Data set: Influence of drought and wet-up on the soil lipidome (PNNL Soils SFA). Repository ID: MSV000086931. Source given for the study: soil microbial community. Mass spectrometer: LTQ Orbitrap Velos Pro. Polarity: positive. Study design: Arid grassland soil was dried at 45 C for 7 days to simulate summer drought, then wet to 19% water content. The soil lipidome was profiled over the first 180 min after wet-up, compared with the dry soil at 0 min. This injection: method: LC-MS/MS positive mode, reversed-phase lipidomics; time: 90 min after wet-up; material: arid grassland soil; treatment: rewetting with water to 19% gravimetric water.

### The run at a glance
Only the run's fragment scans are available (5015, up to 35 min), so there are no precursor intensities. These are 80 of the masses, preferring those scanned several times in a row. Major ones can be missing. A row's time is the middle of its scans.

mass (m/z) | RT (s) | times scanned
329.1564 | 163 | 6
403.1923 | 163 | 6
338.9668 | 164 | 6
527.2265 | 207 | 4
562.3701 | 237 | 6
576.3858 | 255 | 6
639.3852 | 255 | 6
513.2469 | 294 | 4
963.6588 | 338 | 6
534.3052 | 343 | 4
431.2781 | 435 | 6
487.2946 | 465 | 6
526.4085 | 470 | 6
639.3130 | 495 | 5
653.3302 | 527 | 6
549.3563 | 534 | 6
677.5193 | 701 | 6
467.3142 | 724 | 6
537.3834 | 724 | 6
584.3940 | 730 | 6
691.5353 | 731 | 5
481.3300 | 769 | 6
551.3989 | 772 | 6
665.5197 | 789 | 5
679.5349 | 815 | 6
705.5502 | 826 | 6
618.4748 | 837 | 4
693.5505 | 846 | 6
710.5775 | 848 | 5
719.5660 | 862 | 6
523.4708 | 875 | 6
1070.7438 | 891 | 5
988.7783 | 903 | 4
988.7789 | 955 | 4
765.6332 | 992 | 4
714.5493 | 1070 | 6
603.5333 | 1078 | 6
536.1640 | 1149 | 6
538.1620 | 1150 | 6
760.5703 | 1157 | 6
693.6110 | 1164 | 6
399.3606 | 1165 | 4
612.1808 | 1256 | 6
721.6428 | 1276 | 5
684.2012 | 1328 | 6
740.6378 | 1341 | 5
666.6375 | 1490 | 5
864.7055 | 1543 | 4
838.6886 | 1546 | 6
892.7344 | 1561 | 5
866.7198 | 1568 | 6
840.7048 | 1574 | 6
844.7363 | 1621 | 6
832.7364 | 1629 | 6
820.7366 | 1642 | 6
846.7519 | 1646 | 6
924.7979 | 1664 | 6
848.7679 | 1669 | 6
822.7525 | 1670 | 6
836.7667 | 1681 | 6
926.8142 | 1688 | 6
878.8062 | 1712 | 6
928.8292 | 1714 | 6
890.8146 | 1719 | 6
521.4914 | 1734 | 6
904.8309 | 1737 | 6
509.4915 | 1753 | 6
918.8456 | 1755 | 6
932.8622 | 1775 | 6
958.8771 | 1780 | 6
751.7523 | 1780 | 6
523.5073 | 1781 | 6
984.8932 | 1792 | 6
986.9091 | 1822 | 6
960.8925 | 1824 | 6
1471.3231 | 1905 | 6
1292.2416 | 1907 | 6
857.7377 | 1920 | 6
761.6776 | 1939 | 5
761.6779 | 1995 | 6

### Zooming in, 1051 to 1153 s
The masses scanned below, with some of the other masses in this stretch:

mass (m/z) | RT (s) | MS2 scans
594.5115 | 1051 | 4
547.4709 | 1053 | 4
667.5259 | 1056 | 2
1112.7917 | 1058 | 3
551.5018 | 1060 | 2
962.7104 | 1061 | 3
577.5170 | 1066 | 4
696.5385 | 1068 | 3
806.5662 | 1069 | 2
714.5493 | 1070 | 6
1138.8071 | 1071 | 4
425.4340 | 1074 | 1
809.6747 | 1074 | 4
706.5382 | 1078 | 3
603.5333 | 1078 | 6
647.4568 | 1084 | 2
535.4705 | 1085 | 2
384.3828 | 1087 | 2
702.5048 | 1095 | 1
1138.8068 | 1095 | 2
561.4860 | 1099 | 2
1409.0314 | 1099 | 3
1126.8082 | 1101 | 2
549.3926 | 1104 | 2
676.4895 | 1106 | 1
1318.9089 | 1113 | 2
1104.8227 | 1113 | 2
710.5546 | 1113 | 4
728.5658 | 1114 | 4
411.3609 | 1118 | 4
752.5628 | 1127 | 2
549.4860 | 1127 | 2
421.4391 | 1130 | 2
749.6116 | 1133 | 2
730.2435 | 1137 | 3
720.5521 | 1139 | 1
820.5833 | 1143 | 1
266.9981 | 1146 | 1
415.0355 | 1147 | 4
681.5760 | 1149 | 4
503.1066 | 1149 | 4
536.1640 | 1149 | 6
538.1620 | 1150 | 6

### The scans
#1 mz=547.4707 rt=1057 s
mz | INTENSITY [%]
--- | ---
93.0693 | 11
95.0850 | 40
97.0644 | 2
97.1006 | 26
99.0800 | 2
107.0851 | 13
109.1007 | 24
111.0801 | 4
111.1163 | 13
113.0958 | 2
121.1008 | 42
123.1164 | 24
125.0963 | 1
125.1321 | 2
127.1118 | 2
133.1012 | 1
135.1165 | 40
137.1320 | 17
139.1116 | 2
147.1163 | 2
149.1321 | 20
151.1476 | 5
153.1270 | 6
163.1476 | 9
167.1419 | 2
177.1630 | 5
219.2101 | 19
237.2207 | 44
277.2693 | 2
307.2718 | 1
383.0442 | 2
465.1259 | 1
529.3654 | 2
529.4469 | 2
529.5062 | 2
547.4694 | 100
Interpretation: The ion is C35H63O4+. Likely class: Glycerolipids.
Peaks: 547.4694 C35H63O4+ (precursor); 237.2207 C16H29O+; 219.2101 C16H27+; 177.1630 C13H21+; 167.1419 C11H19O+; 163.1476 C12H19+; 153.1270 C10H17O+; 151.1476 C11H19+; 149.1321 C11H17+; 139.1116 C9H15O+; 137.1320 C10H17+; 135.1165 C10H15+; 127.1118 C8H15O+; 125.1321 C9H17+; 123.1164 C9H15+; 121.1008 C9H13+; 113.0958 C7H13O+; 111.1163 C8H15+; 111.0801 C7H11O+; 109.1007 C8H13+; 107.0851 C8H11+; 97.1006 C7H13+; 97.0644 C6H9O+; 95.0850 C7H11+; 93.0693 C7H9+

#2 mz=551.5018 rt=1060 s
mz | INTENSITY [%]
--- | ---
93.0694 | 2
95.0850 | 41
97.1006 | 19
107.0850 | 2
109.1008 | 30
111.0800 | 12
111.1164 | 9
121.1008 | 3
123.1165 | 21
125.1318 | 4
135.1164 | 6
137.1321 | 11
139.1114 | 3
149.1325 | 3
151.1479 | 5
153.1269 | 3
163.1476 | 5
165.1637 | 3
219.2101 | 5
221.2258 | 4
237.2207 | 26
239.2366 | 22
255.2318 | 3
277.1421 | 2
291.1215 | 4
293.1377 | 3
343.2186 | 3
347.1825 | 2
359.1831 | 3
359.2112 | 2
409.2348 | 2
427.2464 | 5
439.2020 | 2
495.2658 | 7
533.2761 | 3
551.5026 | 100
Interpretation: The ion is C35H67O4+.
Peaks: 551.5026 C35H67O4+ (precursor); 255.2318 C16H31O2+; 239.2366 C16H31O+; 237.2207 C16H29O+; 221.2258 C16H29+; 219.2101 C16H27+; 165.1637 C12H21+; 163.1476 C12H19+; 153.1269 C10H17O+; 151.1479 C11H19+; 149.1325 C11H17+; 139.1114 C9H15O+; 137.1321 C10H17+; 135.1164 C10H15+; 125.1318 C9H17+; 123.1165 C9H15+; 121.1008 C9H13+; 111.1164 C8H15+; 111.0800 C7H11O+; 109.1008 C8H13+; 107.0850 C8H11+; 97.1006 C7H13+; 95.0850 C7H11+; 93.0694 C7H9+

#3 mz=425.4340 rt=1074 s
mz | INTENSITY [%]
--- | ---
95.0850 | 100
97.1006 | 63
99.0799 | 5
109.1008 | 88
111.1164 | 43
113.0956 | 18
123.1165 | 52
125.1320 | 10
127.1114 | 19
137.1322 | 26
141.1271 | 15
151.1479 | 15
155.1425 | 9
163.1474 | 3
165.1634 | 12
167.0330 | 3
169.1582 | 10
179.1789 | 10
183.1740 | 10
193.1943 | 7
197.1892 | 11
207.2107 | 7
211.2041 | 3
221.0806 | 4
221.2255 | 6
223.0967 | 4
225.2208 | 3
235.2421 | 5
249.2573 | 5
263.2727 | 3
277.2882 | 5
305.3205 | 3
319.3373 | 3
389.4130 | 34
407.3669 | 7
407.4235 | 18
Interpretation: Ion C28H57O2+, likely [M+H]+ of C28H56O2; structure open. Likely class: Fatty Acyls.
Peaks: 407.4235 C28H55O+; 389.4130 C28H53+; 221.2255 C16H29+; 207.2107 C15H27+; 197.1892 C13H25O+; 193.1943 C14H25+; 183.1740 C12H23O+; 179.1789 C13H23+; 169.1582 C11H21O+; 165.1634 C12H21+; 155.1425 C10H19O+; 151.1479 C11H19+; 141.1271 C9H17O+; 137.1322 C10H17+; 127.1114 C8H15O+; 125.1320 C9H17+; 123.1165 C9H15+; 113.0956 C7H13O+; 111.1164 C8H15+; 109.1008 C8H13+; 99.0799 C6H11O+; 97.1006 C7H13+; 95.0850 C7H11+

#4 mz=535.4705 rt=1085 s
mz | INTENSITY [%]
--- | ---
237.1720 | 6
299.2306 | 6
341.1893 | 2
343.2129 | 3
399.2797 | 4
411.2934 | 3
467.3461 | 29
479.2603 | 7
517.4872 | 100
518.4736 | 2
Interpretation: The ion is C34H63O4+. A better scan would help confirm this. Some main peaks are unassigned, so the spectrum may be mixed.

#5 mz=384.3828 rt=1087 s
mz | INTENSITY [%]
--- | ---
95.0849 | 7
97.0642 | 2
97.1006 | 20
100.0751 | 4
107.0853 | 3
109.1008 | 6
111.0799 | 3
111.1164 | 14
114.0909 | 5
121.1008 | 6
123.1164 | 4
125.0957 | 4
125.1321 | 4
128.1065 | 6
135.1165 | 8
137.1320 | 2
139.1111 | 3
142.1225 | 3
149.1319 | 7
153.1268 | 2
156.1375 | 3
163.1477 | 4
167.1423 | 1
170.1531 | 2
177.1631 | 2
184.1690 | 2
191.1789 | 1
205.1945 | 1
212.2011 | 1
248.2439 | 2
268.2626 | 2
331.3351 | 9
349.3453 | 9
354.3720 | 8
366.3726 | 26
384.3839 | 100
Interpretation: The ion is C24H50NO2+.
Peaks: 384.3839 C24H50NO2+ (precursor); 366.3726 C24H48NO+; 354.3720 C23H48NO+; 349.3453 C24H45O+; 331.3351 C24H43+; 268.2626 C17H34NO+; 212.2011 C13H26NO+; 205.1945 C15H25+; 191.1789 C14H23+; 184.1690 C11H22NO+; 177.1631 C13H21+; 170.1531 C10H20NO+; 167.1423 C11H19O+; 163.1477 C12H19+; 156.1375 C9H18NO+; 153.1268 C10H17O+; 149.1319 C11H17+; 142.1225 C8H16NO+; 139.1111 C9H15O+; 137.1320 C10H17+; 135.1165 C10H15+; 128.1065 C7H14NO+; 125.1321 C9H17+; 125.0957 C8H13O+; 123.1164 C9H15+; 121.1008 C9H13+; 114.0909 C6H12NO+; 111.1164 C8H15+; 111.0799 C7H11O+; 109.1008 C8H13+; 107.0853 C8H11+; 100.0751 C5H10NO+; 97.1006 C7H13+; 97.0642 C6H9O+; 95.0849 C7H11+

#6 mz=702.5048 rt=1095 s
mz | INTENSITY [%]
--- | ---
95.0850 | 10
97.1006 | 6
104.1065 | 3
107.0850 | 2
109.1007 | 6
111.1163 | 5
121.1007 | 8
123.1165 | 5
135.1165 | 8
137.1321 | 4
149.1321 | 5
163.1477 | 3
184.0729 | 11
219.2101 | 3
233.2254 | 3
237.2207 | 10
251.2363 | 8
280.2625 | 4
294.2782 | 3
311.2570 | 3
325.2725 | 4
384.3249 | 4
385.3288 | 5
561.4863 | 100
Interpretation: The ion is C38H73NO8P+. Likely class: Glycerophospholipids.
Peaks: 561.4863 C36H65O4+; 385.3288 C23H45O4+; 384.3249 C26H42NO+; 251.2363 C17H31O+; 237.2207 C16H29O+; 184.0729 C5H15NO4P+; 149.1321 C11H17+; 137.1321 C10H17+; 135.1165 C10H15+; 123.1165 C9H15+; 121.1007 C9H13+; 111.1163 C8H15+; 109.1007 C8H13+; 97.1006 C7H13+; 95.0850 C7H11+

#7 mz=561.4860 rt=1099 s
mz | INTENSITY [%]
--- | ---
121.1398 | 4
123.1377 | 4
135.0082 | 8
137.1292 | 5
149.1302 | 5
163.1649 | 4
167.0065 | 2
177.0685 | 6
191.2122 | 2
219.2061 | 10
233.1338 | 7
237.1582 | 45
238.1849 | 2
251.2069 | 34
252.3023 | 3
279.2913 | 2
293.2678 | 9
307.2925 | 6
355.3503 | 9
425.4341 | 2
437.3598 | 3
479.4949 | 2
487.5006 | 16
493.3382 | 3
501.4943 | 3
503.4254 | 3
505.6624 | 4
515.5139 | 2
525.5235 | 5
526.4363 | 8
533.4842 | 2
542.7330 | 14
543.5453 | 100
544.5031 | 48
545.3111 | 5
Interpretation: The ion is C36H65O4+. A better scan would help confirm this. Some main peaks are unassigned, so the spectrum may be mixed.

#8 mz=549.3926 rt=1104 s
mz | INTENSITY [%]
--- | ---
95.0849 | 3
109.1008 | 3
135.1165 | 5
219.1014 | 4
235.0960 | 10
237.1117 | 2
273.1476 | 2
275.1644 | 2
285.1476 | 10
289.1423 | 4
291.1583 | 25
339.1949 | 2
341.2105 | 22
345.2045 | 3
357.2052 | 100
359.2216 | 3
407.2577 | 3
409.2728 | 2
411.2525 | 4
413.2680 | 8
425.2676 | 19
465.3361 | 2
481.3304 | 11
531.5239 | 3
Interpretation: Best ion formula, uncertain: C36H53O4+. Likely class: Prenol lipids.
Peaks: 481.3304 C31H45O4+; 425.2676 C27H37O4+; 413.2680 C26H37O4+; 411.2525 C26H35O4+; 357.2052 C22H29O4+; 341.2105 C22H29O3+; 291.1583 C17H23O4+; 285.1476 C18H21O3+; 235.0960 C13H15O4+; 135.1165 C10H15+

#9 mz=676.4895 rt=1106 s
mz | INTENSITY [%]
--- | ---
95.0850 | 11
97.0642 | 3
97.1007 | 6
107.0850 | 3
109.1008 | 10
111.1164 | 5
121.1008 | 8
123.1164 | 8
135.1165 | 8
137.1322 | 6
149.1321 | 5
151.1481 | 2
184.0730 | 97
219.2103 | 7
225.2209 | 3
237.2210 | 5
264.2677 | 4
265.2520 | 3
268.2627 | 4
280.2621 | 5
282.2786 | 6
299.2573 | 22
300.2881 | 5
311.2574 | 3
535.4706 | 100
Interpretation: The ion is C36H71NO8P+.
Peaks: 535.4706 C34H63O4+; 300.2881 C18H38NO2+; 299.2573 C18H35O3+; 282.2786 C18H36NO+; 280.2621 C18H34NO+; 268.2627 C17H34NO+; 264.2677 C18H34N+; 237.2210 C16H29O+; 219.2103 C16H27+; 184.0730 C5H15NO4P+; 149.1321 C11H17+; 137.1322 C10H17+; 135.1165 C10H15+; 123.1164 C9H15+; 121.1008 C9H13+; 111.1164 C8H15+; 109.1008 C8H13+; 97.1007 C7H13+; 95.0850 C7H11+

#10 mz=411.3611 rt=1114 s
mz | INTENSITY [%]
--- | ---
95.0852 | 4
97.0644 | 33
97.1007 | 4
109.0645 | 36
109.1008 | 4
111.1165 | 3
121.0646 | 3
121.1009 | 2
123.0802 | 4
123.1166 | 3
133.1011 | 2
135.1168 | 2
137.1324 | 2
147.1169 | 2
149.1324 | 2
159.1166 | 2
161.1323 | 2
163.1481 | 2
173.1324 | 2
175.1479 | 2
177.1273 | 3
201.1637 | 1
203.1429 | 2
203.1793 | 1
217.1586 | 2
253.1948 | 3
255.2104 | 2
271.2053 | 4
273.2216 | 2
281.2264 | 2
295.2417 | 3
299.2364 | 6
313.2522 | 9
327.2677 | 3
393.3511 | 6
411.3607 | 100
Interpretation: Ion C29H47O+, likely [M+H]+ of C29H46O; structure open. Likely class: Steroids and steroid derivatives.
Peaks: 411.3607 C29H47O+ (precursor); 393.3511 C29H45+; 327.2677 C23H35O+; 313.2522 C22H33O+; 299.2364 C21H31O+; 295.2417 C22H31+; 281.2264 C21H29+; 273.2216 C19H29O+; 271.2053 C19H27O+; 255.2104 C19H27+; 253.1948 C19H25+; 217.1586 C15H21O+; 203.1793 C15H23+; 203.1429 C14H19O+; 201.1637 C15H21+; 177.1273 C12H17O+; 175.1479 C13H19+; 173.1324 C13H17+; 163.1481 C12H19+; 161.1323 C12H17+; 159.1166 C12H15+; 149.1324 C11H17+; 147.1169 C11H15+; 137.1324 C10H17+; 135.1168 C10H15+; 133.1011 C10H13+; 123.1166 C9H15+; 123.0802 C8H11O+; 121.1009 C9H13+; 121.0646 C8H9O+; 111.1165 C8H15+; 109.1008 C8H13+; 109.0645 C7H9O+; 97.1007 C7H13+; 97.0644 C6H9O+; 95.0852 C7H11+
Chance of each structure for C29H46O [M+H]+: 21% Stigmasta-4,22-dien-3-one, CCC(C=CC(C)C1CCC2C3CCC4=CC(=O)CCC4(C)C3CCC12C)C(C)C; 3% C=C(CCC(C)C1CCC2C3CCC4=CC(=O)CCC4(C)C3CCC12C)C(C)CC; 76% other

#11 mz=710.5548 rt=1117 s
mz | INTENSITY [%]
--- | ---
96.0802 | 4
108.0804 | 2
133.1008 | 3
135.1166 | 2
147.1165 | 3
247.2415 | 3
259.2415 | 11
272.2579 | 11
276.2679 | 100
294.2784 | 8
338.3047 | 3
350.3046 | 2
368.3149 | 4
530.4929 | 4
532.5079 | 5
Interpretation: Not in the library, but it fragments like HexCer 34:3;O2 offset by +14.0157 = +CH2. So [M+H]+ of C41H75NO8. Reads as one more CH2 (methylated form or homolog). The link is tentative.
Peaks: 532.5079 C35H66NO2+; 530.4929 C35H64NO2+; 368.3149 C22H42NO3+; 350.3046 C22H40NO2+; 338.3047 C21H40NO2+; 294.2784 C19H36NO+; 276.2679 C19H34N+; 272.2579 C16H34NO2+; 259.2415 C19H31+; 247.2415 C18H31+; 147.1165 C11H15+; 135.1166 C10H15+; 133.1008 C10H13+; 108.0804 C7H10N+

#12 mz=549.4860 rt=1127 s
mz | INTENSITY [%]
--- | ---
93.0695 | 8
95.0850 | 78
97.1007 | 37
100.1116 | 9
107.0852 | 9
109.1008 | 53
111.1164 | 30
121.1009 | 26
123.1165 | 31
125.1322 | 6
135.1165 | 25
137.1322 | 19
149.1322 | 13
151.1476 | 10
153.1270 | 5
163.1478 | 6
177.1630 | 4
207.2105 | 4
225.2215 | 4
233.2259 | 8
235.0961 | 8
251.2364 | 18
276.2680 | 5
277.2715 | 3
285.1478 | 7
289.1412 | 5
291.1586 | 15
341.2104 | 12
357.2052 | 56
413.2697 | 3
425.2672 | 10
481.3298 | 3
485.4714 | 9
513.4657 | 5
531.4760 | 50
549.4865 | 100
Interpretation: The ion is C35H65O4+. Likely class: Fatty Acyls.
Peaks: 549.4865 C35H65O4+ (precursor); 531.4760 C35H63O3+; 513.4657 C35H61O2+; 485.4714 C34H61O+; 251.2364 C17H31O+; 233.2259 C17H29+; 225.2215 C15H29O+; 207.2105 C15H27+; 177.1630 C13H21+; 163.1478 C12H19+; 153.1270 C10H17O+; 151.1476 C11H19+; 149.1322 C11H17+; 137.1322 C10H17+; 135.1165 C10H15+; 125.1322 C9H17+; 123.1165 C9H15+; 121.1009 C9H13+; 111.1164 C8H15+; 109.1008 C8H13+; 107.0852 C8H11+; 97.1007 C7H13+; 95.0850 C7H11+; 93.0695 C7H9+

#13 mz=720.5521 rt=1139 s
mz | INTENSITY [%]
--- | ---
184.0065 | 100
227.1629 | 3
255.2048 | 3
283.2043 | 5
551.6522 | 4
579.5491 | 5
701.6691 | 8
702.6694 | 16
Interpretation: Likely 1-palmitoyl-2-oleoyl-glycero-3-phosphoethanol, CCCCCCCCC=CCCCCCCCC(=O)OC(COC(=O)CCCCCCCCCCCCCCC)COP(=O)(O)OCC or a close isomer (C39H75O8P, [M+NH4]+).
Peaks: 283.2043 C20H27O+
Chance of each structure for C39H75O8P [M+NH4]+: 10% 1-palmitoyl-2-oleoyl-glycero-3-phosphoethanol, CCCCCCCCC=CCCCCCCCC(=O)OC(COC(=O)CCCCCCCCCCCCCCC)COP(=O)(O)OCC; 90% other

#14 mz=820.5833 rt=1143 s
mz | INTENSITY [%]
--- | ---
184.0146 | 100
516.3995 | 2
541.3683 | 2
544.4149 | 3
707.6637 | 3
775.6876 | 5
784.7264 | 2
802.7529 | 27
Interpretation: Best ion formula, uncertain: C47H83NO8P+.
Peaks: 184.0146 C7H7NO3P+

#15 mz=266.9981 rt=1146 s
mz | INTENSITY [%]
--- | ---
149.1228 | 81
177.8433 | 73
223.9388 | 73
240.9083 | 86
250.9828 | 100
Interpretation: Likely inorganic or metal-containing ion.

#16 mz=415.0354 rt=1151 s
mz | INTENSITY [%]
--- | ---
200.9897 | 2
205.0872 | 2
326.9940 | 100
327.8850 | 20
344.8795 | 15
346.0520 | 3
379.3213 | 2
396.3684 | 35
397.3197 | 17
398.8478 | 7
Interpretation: Likely inorganic or metal-containing ion. A better scan would help confirm this.

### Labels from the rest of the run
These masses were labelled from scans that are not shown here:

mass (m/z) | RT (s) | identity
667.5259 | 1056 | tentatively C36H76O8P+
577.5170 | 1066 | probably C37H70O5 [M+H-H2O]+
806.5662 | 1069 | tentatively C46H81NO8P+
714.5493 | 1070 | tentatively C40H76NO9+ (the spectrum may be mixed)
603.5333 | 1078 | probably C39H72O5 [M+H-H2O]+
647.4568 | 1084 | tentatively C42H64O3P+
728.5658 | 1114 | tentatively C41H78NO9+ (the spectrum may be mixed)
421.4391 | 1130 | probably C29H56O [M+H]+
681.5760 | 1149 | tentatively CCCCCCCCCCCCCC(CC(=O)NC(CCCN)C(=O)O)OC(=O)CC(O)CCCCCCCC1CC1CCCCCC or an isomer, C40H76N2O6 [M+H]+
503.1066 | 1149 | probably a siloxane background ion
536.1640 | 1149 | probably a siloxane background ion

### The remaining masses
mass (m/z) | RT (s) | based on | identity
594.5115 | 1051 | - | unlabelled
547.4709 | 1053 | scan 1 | C35H63O4+
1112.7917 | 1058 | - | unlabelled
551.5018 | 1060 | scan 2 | C35H67O4+
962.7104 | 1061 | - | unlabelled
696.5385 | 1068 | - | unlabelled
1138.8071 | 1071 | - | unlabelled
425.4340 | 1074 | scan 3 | probably C28H56O2 [M+H]+
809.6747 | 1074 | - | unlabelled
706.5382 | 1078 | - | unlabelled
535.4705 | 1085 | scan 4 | probably C34H63O4+ (the spectrum may be mixed)
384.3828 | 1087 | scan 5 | C24H50NO2+
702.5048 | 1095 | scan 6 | C38H73NO8P+
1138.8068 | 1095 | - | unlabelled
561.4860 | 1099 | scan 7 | probably C36H65O4+ (the spectrum may be mixed)
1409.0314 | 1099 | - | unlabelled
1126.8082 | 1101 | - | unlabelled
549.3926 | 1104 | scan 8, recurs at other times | tentatively C36H53O4+ (perhaps background, or a peak's tail)
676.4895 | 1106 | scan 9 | C36H71NO8P+
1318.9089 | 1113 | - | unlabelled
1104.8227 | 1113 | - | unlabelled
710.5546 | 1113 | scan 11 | probably C41H75NO8 [M+H]+
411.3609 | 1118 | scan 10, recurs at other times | probably C29H46O [M+H]+ (perhaps background, or a peak's tail)
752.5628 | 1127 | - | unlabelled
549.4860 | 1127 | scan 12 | C35H65O4+
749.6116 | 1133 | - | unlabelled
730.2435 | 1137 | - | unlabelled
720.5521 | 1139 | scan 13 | likely 1-palmitoyl-2-oleoyl-glycero-3-phosphoethanol or an isomer, C39H75O8P [M+NH4]+
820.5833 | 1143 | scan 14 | tentatively C47H83NO8P+
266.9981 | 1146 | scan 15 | probably an inorganic or metal-containing ion
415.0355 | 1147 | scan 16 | probably an inorganic or metal-containing ion
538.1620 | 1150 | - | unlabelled